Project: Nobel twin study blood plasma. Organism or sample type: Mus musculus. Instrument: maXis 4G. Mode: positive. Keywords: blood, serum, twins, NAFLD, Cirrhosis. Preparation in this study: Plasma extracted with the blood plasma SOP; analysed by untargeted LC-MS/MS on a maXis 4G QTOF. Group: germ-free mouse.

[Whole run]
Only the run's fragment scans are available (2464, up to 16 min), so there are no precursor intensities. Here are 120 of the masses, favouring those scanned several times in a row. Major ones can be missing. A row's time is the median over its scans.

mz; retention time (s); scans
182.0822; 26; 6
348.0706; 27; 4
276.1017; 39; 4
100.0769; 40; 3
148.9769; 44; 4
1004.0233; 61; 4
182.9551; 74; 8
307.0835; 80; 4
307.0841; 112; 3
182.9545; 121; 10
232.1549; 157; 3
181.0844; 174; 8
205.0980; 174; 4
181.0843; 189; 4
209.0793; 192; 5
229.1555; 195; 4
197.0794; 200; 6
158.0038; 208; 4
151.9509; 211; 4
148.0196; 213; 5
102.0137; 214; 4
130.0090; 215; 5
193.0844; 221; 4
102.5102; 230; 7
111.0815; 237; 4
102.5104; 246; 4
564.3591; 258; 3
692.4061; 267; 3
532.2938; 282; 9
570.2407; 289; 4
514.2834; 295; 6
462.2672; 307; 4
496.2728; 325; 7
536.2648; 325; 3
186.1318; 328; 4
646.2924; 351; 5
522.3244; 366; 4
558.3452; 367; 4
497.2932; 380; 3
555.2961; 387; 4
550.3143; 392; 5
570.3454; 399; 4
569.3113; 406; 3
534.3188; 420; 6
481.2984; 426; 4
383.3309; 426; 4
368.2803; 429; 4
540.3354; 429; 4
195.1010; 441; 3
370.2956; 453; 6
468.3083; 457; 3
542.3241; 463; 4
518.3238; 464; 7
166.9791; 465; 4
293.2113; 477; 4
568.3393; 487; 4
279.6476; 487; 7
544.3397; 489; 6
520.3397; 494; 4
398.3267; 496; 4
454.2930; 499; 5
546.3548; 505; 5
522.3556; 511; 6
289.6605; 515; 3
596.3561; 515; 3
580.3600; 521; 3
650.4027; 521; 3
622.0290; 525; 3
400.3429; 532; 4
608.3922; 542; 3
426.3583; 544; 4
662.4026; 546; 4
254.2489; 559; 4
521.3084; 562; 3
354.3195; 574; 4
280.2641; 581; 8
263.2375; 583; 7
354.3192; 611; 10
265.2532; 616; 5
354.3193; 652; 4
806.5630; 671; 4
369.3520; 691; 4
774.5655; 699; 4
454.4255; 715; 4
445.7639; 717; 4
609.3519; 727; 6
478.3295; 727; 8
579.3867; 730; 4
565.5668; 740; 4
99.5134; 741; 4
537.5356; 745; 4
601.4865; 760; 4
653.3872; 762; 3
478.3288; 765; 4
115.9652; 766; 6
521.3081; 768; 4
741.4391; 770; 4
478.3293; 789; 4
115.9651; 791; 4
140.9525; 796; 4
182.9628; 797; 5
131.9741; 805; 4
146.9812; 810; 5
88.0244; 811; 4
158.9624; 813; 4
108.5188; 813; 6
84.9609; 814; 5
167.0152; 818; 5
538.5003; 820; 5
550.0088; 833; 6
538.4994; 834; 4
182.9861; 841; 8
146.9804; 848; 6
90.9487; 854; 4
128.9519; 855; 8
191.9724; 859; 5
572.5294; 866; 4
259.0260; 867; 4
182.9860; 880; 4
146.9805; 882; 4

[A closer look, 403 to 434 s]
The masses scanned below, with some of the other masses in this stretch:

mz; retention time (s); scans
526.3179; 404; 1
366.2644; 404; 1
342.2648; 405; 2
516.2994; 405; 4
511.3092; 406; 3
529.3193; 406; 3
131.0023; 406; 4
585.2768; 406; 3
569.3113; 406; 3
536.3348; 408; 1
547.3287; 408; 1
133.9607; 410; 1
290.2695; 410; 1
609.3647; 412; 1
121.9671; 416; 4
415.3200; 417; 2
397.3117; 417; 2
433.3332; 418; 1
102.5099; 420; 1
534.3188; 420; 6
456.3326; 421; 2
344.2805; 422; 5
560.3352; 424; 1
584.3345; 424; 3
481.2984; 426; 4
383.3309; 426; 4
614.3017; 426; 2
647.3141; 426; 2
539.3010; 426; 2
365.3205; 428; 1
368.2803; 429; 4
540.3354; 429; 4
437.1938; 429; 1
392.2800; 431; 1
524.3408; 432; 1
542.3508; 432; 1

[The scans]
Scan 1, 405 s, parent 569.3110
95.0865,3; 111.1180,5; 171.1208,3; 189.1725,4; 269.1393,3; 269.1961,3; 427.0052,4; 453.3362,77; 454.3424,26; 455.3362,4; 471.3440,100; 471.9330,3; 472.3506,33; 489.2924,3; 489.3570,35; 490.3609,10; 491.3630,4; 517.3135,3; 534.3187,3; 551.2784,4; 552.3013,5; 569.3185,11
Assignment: C28H50NaO8S+; most likely C28H50O8S as [M+Na]+. No structure assigned.

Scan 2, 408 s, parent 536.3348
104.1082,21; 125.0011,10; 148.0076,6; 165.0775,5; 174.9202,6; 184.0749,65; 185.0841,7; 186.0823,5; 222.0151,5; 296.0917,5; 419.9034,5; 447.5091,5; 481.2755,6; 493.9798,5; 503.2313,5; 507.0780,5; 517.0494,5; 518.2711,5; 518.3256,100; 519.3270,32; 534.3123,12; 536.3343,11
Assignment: Best ion formula, uncertain: C26H51NO8P+.
Peak formulas, by exact mass: m/z 536.3343 C26H51NO8P+ (precursor); m/z 518.3256 C26H49NO7P+; m/z 296.0917 C10H19NO7P+; m/z 184.0749 C5H15NO4P+; m/z 165.0775 C6H13O5+; m/z 125.0011 C2H6O4P+; m/z 104.1082 C5H14NO+

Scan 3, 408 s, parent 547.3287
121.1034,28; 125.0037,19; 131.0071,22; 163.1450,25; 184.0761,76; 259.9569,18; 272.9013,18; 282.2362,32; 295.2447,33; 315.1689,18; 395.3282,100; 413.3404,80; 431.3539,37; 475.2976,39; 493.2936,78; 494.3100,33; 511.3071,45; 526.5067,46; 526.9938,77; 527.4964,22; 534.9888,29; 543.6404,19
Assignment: Elutes with scan 1, and together they fit one molecule, C28H50O8S, as [M+Na]+ there and [M+H]+ here. From this scan alone: Formula: undetermined. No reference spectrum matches.

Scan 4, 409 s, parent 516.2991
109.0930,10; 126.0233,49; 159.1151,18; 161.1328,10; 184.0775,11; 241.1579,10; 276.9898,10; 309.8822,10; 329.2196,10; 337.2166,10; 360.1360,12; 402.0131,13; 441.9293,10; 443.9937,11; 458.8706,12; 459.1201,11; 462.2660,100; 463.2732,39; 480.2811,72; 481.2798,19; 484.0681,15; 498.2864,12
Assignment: C26H46NO7S+; most likely C26H45NO7S as [M+H]+. No structure assigned.
Peak formulas, by exact mass: m/z 480.2811 C26H42NO5S+; m/z 463.2732 C23H43O7S+; m/z 337.2166 C23H29O2+; m/z 184.0775 C12H10NO+; m/z 161.1328 C12H17+; m/z 126.0233 C2H8NO3S+
Chance of each structure for C26H45NO7S [M+H]+: taurohyocholic acid, CC(CCC(=O)NCCS(=O)(=O)O)C1CCC2C3C(O)C(O)C4CC(O)CCC4(C)C3CCC12C: 0.14; CC(CCC(=O)NCCS(=O)(=O)O)C1CCC2C3(O)CCC4CC(O)CCC4(C)C3CC(O)C12C: 0.06; something else: 0.80

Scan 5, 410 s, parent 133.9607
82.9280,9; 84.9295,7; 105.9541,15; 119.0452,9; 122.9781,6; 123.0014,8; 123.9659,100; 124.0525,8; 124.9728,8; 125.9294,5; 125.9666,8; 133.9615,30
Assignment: Likely inorganic or metal-containing ion.

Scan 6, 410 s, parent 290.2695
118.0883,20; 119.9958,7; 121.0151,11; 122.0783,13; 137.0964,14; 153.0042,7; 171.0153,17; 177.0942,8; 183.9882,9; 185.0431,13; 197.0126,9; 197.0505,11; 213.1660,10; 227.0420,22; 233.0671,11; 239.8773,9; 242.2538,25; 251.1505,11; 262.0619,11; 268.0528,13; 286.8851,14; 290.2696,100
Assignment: Best ion formula, uncertain: C16H36NO3+. This scan alone may not settle the call. Some main peaks are unassigned, so the spectrum may be mixed.

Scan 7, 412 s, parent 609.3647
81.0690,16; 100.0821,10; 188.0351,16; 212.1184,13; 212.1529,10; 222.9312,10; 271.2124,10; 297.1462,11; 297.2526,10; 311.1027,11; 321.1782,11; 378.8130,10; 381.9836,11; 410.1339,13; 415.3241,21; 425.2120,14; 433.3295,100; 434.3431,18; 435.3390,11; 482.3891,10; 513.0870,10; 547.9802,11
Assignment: Best ion formula, uncertain: C33H53O10+. This scan alone may not settle the call.

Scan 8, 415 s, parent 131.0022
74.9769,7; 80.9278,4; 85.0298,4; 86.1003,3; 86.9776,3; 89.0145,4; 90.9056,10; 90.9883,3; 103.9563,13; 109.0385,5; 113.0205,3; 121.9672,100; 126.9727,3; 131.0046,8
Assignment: Likely inorganic or metal-containing ion.

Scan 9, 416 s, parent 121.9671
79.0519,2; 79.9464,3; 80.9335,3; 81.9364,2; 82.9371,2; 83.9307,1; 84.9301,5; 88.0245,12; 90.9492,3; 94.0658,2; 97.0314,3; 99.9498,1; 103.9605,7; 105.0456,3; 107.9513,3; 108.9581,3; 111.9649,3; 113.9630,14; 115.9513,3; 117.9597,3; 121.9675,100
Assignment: Likely inorganic or metal-containing ion.

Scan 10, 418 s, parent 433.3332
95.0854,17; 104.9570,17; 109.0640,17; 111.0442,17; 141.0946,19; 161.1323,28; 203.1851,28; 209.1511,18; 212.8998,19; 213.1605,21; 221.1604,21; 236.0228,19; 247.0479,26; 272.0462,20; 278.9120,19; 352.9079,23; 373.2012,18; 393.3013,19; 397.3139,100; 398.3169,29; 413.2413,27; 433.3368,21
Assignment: Composition C27H45O4+; not identified further. This scan alone may not settle the call. Some main peaks are unassigned, so the spectrum may be mixed.

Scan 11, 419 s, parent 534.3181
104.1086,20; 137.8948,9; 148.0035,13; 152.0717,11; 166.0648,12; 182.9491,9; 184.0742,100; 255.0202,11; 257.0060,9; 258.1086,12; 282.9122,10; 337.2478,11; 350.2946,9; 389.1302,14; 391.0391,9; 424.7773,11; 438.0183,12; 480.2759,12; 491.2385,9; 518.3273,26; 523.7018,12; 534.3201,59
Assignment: Best ion formula, uncertain: C26H49NO8P+.

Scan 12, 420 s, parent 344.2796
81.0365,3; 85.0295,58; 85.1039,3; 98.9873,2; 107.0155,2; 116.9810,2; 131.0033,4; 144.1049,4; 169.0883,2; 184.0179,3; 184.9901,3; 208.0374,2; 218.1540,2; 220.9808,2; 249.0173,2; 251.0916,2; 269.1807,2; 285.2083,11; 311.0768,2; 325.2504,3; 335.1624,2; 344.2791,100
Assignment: Precursor loses C3H9N to 285.2083. Ranked ion formulas (unconfirmed): C19H38NO4+ 0.14. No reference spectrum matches.

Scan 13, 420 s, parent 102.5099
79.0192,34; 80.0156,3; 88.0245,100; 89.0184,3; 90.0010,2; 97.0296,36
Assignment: Formula: undetermined. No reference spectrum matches.

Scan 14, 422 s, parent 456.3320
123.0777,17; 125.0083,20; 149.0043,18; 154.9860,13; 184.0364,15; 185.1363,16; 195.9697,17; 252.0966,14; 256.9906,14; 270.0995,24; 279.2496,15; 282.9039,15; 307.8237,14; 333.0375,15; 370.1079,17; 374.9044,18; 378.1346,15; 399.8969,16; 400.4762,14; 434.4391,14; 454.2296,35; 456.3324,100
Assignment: Best ion formula, uncertain: C25H46NO6+. This scan alone may not settle the call. Some main peaks are unassigned, so the spectrum may be mixed.

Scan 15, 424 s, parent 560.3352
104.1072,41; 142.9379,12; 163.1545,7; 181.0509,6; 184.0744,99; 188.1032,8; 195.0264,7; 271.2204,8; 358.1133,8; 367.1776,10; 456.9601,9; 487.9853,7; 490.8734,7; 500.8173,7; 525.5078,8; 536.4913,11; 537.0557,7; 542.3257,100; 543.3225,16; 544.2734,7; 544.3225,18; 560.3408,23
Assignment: C28H51NO8P+; most likely C28H50NO8P as [M+H]+. No structure assigned.
Peak formulas, by exact mass: m/z 560.3408 C28H51NO8P+ (precursor); m/z 542.3257 C28H49NO7P+; m/z 184.0744 C5H15NO4P+; m/z 181.0509 C9H9O4+; m/z 104.1072 C5H14NO+

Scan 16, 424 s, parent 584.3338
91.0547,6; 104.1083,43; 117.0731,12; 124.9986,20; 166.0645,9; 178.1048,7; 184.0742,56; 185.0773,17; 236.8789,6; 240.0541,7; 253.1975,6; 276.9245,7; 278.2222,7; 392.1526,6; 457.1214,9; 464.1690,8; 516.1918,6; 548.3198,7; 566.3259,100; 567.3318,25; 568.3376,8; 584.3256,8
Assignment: Best ion formula, uncertain: C30H51NO8P+. This scan alone may not settle the call.
Peak formulas, by exact mass: m/z 566.3259 C30H49NO7P+; m/z 548.3198 C30H47NO6P+; m/z 253.1975 C19H25+; m/z 184.0742 C5H15NO4P+; m/z 166.0645 C5H13NO3P+; m/z 104.1083 C5H14NO+; m/z 91.0547 C7H7+

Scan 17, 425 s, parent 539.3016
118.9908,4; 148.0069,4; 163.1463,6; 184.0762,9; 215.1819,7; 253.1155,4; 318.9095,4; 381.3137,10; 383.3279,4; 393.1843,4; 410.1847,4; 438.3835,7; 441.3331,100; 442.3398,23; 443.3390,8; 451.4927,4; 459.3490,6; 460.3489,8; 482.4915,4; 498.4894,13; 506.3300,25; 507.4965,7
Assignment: Best ion formula, uncertain: C27H48NaO7S+.

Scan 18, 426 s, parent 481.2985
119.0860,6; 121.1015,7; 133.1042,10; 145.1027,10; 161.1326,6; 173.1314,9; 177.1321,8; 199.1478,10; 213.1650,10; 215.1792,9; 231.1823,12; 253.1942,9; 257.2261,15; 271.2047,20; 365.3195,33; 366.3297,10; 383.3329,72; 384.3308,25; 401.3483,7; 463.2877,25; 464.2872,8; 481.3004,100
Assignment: Best ion formula, uncertain: C27H45O5S+. This scan alone may not settle the call.

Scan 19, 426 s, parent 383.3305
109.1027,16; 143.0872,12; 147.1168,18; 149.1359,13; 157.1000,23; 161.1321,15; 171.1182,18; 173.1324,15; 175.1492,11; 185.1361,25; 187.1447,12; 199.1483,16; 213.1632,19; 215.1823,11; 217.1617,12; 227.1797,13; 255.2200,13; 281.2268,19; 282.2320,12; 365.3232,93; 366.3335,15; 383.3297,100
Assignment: Precursor loses H2O to 365.3232. Ranked ion formulas (unconfirmed): C27H43O+ 0.95. Assuming C27H43O+: peaks explained: 365.3232 C27H41+, 281.2268 C21H29+, 227.1797 C17H23+, 199.1483 C15H19+, 175.1492 C13H19+, 171.1182 C13H15+, 147.1168 C11H15+, 143.0872 C11H11+, 109.1027 C8H13+. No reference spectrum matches.

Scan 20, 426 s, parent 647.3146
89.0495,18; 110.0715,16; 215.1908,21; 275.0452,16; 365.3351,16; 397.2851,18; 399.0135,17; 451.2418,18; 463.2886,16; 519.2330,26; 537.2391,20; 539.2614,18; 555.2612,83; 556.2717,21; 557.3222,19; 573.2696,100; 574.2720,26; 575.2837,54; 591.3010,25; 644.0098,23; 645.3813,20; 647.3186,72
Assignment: Formula: undetermined. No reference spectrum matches.

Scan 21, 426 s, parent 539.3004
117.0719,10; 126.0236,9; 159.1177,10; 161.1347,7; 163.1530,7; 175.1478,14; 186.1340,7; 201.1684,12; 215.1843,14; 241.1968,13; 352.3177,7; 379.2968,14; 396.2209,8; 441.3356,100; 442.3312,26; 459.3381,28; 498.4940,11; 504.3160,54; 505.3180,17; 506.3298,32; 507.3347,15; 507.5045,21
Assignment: C27H48NaO7S+; most likely C27H48O7S as [M+Na]+. No structure assigned. Class: Steroids and steroid derivatives. This scan alone may not settle the call.
Peak formulas, by exact mass: m/z 441.3356 C27H46NaO3+; m/z 241.1968 C18H25+; m/z 215.1843 C13H27S+; m/z 201.1684 C12H25S+; m/z 159.1177 C12H15+

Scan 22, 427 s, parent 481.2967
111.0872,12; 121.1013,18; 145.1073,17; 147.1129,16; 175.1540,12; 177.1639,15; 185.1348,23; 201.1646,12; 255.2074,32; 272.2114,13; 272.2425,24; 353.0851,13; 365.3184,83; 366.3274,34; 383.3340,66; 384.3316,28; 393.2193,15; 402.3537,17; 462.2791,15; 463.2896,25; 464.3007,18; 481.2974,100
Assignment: Precursor loses H2O to 463.2896. Formula: undetermined. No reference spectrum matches.

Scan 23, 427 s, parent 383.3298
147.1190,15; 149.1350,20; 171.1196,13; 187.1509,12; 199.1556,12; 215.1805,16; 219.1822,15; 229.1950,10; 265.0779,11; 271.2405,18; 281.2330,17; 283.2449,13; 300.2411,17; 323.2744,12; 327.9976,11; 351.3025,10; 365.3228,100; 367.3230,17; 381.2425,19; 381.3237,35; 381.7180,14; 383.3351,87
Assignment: Best ion formula, uncertain: C27H43O+. Possibly formed in the source.

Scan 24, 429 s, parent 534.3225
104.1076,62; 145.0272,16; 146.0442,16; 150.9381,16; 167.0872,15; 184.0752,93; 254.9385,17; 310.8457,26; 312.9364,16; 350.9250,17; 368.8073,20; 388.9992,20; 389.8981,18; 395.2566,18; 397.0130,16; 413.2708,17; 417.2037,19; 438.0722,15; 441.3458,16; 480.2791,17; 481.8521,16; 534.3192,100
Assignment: Best ion formula, uncertain: C26H49NO8P+. This scan alone may not settle the call.

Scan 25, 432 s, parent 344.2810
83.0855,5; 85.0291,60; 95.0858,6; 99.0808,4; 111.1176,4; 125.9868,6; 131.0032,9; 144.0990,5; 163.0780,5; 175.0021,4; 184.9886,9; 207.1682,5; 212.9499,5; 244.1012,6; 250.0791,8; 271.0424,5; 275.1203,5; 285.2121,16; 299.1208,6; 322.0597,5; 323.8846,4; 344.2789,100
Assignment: Ranked ion formulas (unconfirmed): C19H38NO4+ 0.12. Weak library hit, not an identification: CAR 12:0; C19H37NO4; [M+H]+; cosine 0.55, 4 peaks.

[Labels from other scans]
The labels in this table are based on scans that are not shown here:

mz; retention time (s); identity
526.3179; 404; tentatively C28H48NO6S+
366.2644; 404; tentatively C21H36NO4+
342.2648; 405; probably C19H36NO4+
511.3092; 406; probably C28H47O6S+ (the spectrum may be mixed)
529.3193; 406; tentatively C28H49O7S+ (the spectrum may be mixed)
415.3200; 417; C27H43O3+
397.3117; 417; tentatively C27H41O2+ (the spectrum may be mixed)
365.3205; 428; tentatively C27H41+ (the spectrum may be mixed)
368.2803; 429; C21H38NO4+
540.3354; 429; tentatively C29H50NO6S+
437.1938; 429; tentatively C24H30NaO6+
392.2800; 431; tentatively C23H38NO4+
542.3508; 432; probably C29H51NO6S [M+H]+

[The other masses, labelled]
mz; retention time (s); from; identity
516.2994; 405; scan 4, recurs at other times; probably C26H45NO7S [M+H]+ (perhaps background, or a peak's tail)
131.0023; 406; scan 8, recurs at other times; probably an inorganic or metal-containing ion (perhaps background, or a peak's tail)
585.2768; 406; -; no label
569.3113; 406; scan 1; probably C28H50O8S [M+Na]+
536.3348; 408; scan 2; tentatively C26H51NO8P+
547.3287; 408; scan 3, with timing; probably [M+H]+ of the molecule that gives 569.3113 (C28H50O8S)
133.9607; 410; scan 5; probably an inorganic or metal-containing ion
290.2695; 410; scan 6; tentatively C16H36NO3+ (the spectrum may be mixed)
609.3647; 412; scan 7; tentatively C33H53O10+
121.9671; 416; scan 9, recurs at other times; probably an inorganic or metal-containing ion (perhaps background, or a peak's tail)
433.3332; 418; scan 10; probably C27H45O4+ (the spectrum may be mixed)
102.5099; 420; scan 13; no label
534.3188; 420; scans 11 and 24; tentatively C26H49NO8P+
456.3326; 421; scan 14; tentatively C25H46NO6+ (the spectrum may be mixed)
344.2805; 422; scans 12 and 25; no label
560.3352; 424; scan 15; probably C28H50NO8P [M+H]+
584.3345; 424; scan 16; tentatively C30H51NO8P+
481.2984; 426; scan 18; tentatively C27H45O5S+
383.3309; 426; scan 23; tentatively C27H43O+
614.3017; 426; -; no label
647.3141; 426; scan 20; no label
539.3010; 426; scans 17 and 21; probably C27H48O7S [M+Na]+
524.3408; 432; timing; probably [M+H-H2O]+ of the molecule that gives 542.3508 (C29H51NO6S)

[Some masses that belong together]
- At 406 s, 2 masses probably come from one molecule, C28H50O8S: 569.3113 [M+Na]+ and 547.3287 [M+H]+.
- At 432 s, 2 masses probably come from one molecule, C29H51NO6S: 542.3508 [M+H]+ and 524.3408 [M+H-H2O]+.